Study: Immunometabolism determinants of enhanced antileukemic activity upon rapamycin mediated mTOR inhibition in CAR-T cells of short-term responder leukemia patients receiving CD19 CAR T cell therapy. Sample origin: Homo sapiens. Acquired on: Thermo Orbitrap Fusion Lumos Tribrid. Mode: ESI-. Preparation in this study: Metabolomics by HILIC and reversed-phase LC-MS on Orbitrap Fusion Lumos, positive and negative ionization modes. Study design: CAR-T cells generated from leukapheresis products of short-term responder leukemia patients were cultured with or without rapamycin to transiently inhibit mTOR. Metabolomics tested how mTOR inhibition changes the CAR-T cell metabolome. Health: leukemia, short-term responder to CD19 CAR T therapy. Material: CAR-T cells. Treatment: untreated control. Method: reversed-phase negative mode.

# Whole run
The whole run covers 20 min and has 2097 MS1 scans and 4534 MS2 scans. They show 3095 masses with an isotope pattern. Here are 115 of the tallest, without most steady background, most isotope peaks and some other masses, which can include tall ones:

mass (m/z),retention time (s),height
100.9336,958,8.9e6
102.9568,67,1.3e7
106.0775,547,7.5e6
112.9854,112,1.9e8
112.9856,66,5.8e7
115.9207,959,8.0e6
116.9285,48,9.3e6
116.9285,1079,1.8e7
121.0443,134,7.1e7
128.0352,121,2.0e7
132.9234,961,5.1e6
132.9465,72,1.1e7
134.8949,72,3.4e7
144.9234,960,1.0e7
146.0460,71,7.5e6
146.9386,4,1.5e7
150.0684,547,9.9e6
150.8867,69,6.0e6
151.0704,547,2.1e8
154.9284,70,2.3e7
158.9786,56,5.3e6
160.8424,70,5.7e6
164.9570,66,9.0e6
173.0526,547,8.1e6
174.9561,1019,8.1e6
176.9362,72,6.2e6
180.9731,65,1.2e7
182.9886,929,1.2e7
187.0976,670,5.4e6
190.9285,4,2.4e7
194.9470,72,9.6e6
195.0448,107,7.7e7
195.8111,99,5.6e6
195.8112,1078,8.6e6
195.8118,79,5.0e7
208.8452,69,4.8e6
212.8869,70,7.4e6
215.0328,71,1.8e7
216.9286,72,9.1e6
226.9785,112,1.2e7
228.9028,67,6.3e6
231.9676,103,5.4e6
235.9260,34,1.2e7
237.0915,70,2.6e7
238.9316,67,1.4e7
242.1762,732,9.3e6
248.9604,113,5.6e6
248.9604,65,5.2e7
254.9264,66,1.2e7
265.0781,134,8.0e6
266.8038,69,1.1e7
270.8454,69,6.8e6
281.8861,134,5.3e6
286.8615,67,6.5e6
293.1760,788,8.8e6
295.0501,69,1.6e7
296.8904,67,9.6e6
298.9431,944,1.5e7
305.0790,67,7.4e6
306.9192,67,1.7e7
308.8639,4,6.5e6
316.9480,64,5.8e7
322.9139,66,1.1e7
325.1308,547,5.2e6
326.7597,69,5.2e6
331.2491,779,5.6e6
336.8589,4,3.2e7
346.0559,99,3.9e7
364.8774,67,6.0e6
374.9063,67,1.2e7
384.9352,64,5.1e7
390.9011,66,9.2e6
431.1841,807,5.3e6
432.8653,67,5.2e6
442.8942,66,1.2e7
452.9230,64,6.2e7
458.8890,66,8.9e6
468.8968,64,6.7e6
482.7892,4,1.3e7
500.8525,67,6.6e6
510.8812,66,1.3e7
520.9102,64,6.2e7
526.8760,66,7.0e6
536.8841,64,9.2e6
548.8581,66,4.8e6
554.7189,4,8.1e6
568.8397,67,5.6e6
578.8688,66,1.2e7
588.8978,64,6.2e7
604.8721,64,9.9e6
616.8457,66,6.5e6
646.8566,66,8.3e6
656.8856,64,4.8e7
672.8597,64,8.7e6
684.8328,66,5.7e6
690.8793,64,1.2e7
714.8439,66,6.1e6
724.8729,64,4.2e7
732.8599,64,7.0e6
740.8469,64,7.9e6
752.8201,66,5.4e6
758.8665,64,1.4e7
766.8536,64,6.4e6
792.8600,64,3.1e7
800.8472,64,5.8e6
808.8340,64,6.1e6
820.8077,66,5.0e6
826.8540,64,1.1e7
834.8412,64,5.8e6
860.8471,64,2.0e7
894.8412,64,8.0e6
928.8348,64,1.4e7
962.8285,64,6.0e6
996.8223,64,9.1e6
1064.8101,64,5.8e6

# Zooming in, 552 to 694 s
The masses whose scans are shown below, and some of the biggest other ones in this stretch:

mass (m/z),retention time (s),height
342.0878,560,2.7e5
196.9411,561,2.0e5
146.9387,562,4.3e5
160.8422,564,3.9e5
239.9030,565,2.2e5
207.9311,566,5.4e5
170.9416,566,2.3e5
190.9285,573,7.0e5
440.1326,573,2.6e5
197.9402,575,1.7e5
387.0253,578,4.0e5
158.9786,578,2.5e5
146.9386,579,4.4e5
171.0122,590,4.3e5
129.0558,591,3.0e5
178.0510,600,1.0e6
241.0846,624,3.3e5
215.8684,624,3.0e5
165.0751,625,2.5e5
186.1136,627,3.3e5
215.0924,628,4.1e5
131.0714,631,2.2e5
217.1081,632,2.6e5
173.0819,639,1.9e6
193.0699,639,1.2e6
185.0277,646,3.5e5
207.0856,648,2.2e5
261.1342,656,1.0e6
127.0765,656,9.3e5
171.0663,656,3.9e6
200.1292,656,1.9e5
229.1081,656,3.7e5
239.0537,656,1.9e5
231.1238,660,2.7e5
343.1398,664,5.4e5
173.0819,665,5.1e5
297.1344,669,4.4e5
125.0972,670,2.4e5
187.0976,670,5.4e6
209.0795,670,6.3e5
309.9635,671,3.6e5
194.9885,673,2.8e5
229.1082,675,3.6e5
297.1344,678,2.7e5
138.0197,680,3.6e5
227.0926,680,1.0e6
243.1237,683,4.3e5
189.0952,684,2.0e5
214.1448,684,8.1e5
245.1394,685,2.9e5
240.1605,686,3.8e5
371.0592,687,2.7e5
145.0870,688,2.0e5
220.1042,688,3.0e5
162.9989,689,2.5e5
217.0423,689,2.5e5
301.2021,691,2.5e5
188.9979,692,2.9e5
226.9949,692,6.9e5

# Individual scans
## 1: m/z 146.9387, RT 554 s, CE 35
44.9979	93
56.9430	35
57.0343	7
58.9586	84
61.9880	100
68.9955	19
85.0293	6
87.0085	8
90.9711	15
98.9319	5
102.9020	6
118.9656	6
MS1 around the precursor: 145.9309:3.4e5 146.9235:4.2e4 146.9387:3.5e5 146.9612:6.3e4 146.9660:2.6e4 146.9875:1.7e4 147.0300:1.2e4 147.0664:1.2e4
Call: Formula: undetermined. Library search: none.

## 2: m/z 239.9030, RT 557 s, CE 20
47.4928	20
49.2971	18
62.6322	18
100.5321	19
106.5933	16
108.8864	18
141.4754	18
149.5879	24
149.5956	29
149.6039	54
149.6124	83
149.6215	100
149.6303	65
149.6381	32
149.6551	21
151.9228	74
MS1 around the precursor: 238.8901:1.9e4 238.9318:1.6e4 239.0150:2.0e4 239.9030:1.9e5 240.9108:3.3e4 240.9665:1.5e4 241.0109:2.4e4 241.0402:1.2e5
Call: Likely iron adduct ion: FeC3H4O7S-. This scan alone may not settle the call. Confidence 0.70.

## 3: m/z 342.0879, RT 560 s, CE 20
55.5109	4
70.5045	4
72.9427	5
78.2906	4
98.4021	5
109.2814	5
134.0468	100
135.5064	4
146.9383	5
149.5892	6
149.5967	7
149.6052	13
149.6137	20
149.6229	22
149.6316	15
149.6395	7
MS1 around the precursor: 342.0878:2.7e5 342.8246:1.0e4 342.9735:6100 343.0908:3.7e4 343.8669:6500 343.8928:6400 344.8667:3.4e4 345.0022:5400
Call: Ion formula probably C12H16N5O5S-. Confidence 0.62.

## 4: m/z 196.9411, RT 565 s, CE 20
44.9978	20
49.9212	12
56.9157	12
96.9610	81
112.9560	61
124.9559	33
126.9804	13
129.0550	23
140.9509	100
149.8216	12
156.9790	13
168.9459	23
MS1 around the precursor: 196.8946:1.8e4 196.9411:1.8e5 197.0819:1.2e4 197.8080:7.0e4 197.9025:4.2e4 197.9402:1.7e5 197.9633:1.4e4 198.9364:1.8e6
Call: Likely inorganic or metal-containing ion. Confidence 0.80.

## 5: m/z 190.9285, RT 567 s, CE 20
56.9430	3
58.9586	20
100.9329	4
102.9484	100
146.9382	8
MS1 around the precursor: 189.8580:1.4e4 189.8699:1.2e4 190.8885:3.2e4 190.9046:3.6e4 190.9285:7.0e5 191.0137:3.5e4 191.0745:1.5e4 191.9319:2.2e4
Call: Likely inorganic or metal-containing ion. Confidence 0.80.

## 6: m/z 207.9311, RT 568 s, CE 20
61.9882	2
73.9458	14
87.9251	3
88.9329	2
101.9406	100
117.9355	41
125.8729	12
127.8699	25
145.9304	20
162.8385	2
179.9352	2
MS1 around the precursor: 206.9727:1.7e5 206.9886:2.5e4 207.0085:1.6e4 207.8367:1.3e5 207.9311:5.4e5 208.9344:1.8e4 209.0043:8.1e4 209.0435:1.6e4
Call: Likely inorganic or metal-containing ion. Confidence 0.80.

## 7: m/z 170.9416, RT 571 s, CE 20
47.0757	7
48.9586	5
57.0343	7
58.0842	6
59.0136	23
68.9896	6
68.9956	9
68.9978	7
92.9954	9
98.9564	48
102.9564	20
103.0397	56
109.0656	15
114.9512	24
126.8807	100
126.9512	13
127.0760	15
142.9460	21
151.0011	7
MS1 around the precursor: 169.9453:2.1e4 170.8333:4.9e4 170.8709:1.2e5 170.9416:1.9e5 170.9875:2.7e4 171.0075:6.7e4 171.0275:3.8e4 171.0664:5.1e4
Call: Likely inorganic or metal-containing ion. Confidence 0.80. The spectrum may be mixed.

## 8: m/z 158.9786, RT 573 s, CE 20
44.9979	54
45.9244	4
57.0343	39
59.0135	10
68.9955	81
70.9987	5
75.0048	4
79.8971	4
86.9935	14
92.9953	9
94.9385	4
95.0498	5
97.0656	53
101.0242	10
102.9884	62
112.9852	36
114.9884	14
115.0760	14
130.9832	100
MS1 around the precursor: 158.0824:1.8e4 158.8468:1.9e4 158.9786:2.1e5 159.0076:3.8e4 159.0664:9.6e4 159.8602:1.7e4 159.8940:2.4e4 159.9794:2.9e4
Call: Likely magnesium adduct ion: MgC4H2NO3Na-. Confidence 0.52.

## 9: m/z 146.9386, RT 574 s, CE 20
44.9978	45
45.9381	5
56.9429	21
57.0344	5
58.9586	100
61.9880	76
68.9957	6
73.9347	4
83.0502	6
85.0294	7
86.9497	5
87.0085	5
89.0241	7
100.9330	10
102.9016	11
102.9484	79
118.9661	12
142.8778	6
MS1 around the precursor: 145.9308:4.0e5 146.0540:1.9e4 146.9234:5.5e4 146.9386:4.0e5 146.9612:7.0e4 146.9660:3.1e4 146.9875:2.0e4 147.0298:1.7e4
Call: Mass differences fit CO2 to 102.9484, CH2O2 to 100.9330. Formula: undetermined. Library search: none.

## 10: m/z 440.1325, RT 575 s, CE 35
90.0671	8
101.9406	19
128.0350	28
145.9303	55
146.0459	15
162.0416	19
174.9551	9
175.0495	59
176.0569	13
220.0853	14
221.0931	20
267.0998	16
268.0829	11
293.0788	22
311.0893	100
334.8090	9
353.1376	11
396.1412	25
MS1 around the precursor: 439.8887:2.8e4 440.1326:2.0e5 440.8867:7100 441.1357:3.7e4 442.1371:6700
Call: Mass differences fit CO2 to 396.1412, C5H7NO3 to 311.0893. Peaks explained: 396.1412 C18H18N7O4-, 311.0893 C14H11N6O3-, 293.0788 C14H9N6O2-, 221.0931 C11H13N2O3-, 162.0416 C6H4N5O-, 128.0350 C5H6NO3-. Likely folic acid, Nc1nc(=O)c2nc(CNc3ccc(C(=O)NC(CCC(=O)O)C(=O)O)cc3)cnc2[nH]1 (C19H19N7O6, [M-H]-). Confidence 0.88.
Ranked candidates for C19H19N7O6 [M-H]-: folic acid, Nc1nc(=O)c2nc(CNc3ccc(C(=O)NC(CCC(=O)O)C(=O)O)cc3)cnc2[nH]1 (0.88); Nc1nc2nc(CNc3ccc(C(=O)NC(CCC(=O)O)C(=O)O)cc3)cnc2c(=O)[nH]1 (0.04); not listed (0.08)

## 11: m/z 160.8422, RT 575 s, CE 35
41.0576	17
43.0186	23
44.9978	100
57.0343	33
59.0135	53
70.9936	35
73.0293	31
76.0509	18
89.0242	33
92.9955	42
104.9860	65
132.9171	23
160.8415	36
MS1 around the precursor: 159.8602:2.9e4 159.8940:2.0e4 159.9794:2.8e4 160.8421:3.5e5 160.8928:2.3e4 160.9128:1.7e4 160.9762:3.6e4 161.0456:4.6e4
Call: Formula: undetermined. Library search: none.

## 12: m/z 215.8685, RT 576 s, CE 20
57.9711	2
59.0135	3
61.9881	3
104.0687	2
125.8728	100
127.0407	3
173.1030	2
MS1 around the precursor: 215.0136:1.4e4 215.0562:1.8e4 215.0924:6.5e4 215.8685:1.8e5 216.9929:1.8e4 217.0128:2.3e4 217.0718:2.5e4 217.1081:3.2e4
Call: Likely inorganic or metal-containing ion. This scan alone may not settle the call. Confidence 0.78.

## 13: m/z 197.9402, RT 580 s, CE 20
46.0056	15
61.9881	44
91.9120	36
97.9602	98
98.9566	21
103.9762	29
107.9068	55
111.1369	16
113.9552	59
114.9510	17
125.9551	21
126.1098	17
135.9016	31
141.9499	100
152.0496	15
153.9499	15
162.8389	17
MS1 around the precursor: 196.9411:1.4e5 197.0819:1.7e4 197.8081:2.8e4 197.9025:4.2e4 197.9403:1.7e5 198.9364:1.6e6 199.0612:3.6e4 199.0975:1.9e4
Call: Likely inorganic or metal-containing ion. Confidence 0.80.

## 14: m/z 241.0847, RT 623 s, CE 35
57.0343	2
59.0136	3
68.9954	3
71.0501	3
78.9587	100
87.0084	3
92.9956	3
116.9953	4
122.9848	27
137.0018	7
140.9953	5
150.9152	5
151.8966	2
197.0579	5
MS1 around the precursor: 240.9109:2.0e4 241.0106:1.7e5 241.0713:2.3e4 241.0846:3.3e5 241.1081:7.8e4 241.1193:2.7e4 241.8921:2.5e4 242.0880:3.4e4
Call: Ion C8H18O6P-, likely [M-H]- of C8H19O6P; structure open. Confidence 0.94.
Ranked candidates for C8H19O6P [M-H]-: 2-butoxyethyl 2-hydroxyethyl hydrogen phosphate, CCCCOCCOP(=O)(O)OCCO (0.42); not listed (0.58)

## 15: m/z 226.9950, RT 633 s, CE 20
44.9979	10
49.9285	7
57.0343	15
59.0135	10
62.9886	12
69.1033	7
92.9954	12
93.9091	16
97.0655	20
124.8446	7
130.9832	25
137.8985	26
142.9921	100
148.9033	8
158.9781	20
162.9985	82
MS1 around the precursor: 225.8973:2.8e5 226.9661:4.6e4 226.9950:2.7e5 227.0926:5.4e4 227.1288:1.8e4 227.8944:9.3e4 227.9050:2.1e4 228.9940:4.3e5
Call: Assigned ions: 162.9985 C4HF6-, 142.9921 C4F5-. The ion is C5H2F7O2-. Confidence 0.99.

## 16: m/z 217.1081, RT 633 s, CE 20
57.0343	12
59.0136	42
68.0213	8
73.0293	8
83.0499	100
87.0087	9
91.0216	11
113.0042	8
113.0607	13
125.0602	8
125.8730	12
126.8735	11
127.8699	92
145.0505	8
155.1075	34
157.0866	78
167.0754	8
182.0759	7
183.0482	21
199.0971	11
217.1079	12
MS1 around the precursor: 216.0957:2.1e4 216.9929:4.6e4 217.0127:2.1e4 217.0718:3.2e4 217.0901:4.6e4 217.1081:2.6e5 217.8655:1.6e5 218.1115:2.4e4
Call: Fragment formulas: 157.0866 C8H13O3-, 83.0499 C5H7O-. The ion is C10H17O5-. Confidence 1.00.

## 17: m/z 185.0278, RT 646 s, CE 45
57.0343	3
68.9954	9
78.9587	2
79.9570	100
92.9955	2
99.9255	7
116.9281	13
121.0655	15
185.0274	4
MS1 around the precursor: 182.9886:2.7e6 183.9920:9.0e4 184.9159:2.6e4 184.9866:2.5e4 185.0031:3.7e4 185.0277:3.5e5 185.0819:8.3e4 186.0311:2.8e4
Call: Ion C8H9O3S-, likely [M-H]- of C8H10O3S; structure open. Confidence 0.99.
Ranked candidates for C8H10O3S [M-H]-: 2,3-dimethylbenzenesulfonic acid, Cc1cccc(S(=O)(=O)O)c1C (0.12); 2,4-Dimethylbenzenesulfonic acid, Cc1ccc(S(=O)(=O)O)c(C)c1 (0.05); 2,6-dimethylbenzenesulfonic acid, Cc1cccc(C)c1S(=O)(=O)O (0.05); 4-ethylphenylsulfonic acid, CCc1ccc(S(=O)(=O)O)cc1 (0.03); not listed (0.75)

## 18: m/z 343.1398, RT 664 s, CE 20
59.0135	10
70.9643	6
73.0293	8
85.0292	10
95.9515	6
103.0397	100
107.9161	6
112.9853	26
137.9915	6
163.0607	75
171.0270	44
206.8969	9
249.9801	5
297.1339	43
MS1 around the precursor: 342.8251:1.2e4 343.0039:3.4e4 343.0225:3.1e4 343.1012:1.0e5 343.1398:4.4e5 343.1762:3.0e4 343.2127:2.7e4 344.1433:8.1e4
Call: The ion is C16H23O8-. Confidence 0.98.

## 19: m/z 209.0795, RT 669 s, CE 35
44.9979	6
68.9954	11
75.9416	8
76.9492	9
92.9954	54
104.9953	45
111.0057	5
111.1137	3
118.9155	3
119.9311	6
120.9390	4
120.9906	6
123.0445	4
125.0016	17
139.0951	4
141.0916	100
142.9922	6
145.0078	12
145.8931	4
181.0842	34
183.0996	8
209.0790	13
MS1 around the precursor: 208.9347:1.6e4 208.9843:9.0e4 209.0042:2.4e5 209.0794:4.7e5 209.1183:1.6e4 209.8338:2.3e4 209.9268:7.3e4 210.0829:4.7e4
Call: The ion is C9H14NaO4-. Another ion of the same compound would help confirm this. Confidence 0.98.

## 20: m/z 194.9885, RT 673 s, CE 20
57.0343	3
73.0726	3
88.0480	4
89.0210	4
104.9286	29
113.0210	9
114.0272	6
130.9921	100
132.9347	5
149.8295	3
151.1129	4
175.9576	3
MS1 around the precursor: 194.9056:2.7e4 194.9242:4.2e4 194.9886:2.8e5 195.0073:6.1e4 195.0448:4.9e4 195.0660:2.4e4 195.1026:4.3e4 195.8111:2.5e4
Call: Ion C4HF6O2-, likely [M-H]- of C4H2F6O2; structure open. Confidence 0.91.
Ranked candidates for C4H2F6O2 [M-H]-: 3,3,3-trifluoro-2-(trifluoromethyl)propanoic acid, O=C(O)C(C(F)(F)F)C(F)(F)F (0.40); 2,2,3,3,4,4-hexafluorobutanoic acid, O=C(O)C(F)(F)C(F)(F)C(F)F (0.03); not listed (0.57)

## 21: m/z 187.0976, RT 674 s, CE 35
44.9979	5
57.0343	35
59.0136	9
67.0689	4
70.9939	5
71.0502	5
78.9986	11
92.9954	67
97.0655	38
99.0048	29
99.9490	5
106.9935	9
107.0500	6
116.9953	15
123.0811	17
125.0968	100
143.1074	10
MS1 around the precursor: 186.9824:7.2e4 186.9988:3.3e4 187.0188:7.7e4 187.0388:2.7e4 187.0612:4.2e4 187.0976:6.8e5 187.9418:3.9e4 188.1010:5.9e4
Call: Ion C9H15O4-, likely [M-H]- of C9H16O4; structure open. Confidence 0.99.

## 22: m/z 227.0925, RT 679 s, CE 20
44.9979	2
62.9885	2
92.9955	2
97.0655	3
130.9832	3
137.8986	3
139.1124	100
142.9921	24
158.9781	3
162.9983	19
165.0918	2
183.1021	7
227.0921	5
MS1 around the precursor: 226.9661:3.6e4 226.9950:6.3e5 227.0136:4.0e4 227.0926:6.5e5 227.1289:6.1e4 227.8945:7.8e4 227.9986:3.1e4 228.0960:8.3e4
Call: Assigned product ions: 183.1021 C10H15O3-, 139.1124 C9H15O-. Ion C11H15O5-, likely [M-H]- of C11H16O5; structure open. Confidence 0.99.
Ranked candidates for C11H16O5 [M-H]-: CC1=CC(=O)OC1(O)CCC(C)CC(=O)O (0.07); not listed (0.93)

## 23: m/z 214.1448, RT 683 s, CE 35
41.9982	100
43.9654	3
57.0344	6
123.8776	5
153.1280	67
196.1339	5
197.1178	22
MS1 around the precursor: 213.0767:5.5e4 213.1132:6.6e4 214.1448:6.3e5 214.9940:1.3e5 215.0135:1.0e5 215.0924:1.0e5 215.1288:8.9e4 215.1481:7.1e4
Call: Ion C11H20NO3-, likely [M-H]- of C11H21NO3; structure open. Confidence 0.99.
Ranked candidates for C11H21NO3 [M-H]-: 11-amino-11-oxoundecanoic acid, NC(=O)CCCCCCCCCC(=O)O (in silico) (0.15); N-hydroxy-10-oxoundecanamide, CC(=O)CCCCCCCCC(=O)NO (0.04); not listed (0.81)

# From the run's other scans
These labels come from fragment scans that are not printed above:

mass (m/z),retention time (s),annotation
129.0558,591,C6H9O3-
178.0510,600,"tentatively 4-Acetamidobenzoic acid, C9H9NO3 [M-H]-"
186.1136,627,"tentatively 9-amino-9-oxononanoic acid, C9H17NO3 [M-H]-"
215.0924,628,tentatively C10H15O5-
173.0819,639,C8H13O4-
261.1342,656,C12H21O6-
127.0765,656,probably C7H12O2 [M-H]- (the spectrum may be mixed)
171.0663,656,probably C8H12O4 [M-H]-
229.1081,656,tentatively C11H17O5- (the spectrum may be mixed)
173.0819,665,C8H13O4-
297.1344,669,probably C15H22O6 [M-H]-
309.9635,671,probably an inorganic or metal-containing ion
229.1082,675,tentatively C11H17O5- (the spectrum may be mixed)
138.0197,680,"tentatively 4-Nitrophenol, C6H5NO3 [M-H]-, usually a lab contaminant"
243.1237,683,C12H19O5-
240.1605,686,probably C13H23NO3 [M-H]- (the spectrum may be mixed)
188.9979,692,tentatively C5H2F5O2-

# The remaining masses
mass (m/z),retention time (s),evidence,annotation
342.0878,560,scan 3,tentatively C12H16N5O5S-
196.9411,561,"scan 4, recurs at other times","probably an inorganic or metal-containing ion (perhaps background, or a peak's tail)"
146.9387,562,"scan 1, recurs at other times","no label (perhaps background, or a peak's tail)"
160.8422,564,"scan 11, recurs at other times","no label (perhaps background, or a peak's tail)"
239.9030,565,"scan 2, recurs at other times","probably an iron adduct ion (perhaps background, or a peak's tail)"
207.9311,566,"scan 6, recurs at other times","probably an inorganic or metal-containing ion (perhaps background, or a peak's tail)"
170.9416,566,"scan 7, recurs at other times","probably an inorganic or metal-containing ion (perhaps background, or a peak's tail)"
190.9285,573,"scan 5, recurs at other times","probably an inorganic or metal-containing ion (perhaps background, or a peak's tail)"
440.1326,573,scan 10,"likely folic acid, C19H19N7O6 [M-H]-"
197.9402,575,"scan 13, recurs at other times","probably an inorganic or metal-containing ion (perhaps background, or a peak's tail)"
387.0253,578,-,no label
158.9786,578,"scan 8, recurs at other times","probably a magnesium adduct ion (perhaps background, or a peak's tail)"
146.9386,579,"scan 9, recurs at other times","no label (perhaps background, or a peak's tail)"
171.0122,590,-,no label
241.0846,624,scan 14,probably C8H19O6P [M-H]-
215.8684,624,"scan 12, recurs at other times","probably an inorganic or metal-containing ion (perhaps background, or a peak's tail)"
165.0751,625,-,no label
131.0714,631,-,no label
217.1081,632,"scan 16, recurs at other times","C10H17O5- (perhaps background, or a peak's tail)"
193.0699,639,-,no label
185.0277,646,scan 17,probably C8H10O3S [M-H]-
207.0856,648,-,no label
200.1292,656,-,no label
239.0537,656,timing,probably [M-H+HCOONa]- of the molecule that gives 171.0663 (C8H12O4)
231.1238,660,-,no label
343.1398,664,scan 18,C16H23O8-
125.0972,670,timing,probably an in-source fragment of the molecule that gives 187.0976 (C9H16O4)
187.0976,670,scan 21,probably C9H16O4 [M-H]-
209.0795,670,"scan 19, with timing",probably [M+Na-2H]- of the molecule that gives 187.0976 (C9H16O4)
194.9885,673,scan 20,probably C4H2F6O2 [M-H]-
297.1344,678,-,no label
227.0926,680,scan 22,probably C11H16O5 [M-H]-
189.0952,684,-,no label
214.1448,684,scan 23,probably C11H21NO3 [M-H]-
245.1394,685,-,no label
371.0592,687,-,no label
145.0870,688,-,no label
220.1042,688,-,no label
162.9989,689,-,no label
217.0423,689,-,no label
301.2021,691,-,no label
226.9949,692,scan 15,C5H2F7O2-

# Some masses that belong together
- At 656 s, 2 masses probably come from one molecule, C8H12O4: 171.0663 [M-H]- and 239.0537 [M-H+HCOONa]-.
- At 670 s, 3 masses probably come from one molecule, C9H16O4: 187.0976 [M-H]-, 209.0795 [M+Na-2H]- and 125.0972 fragment.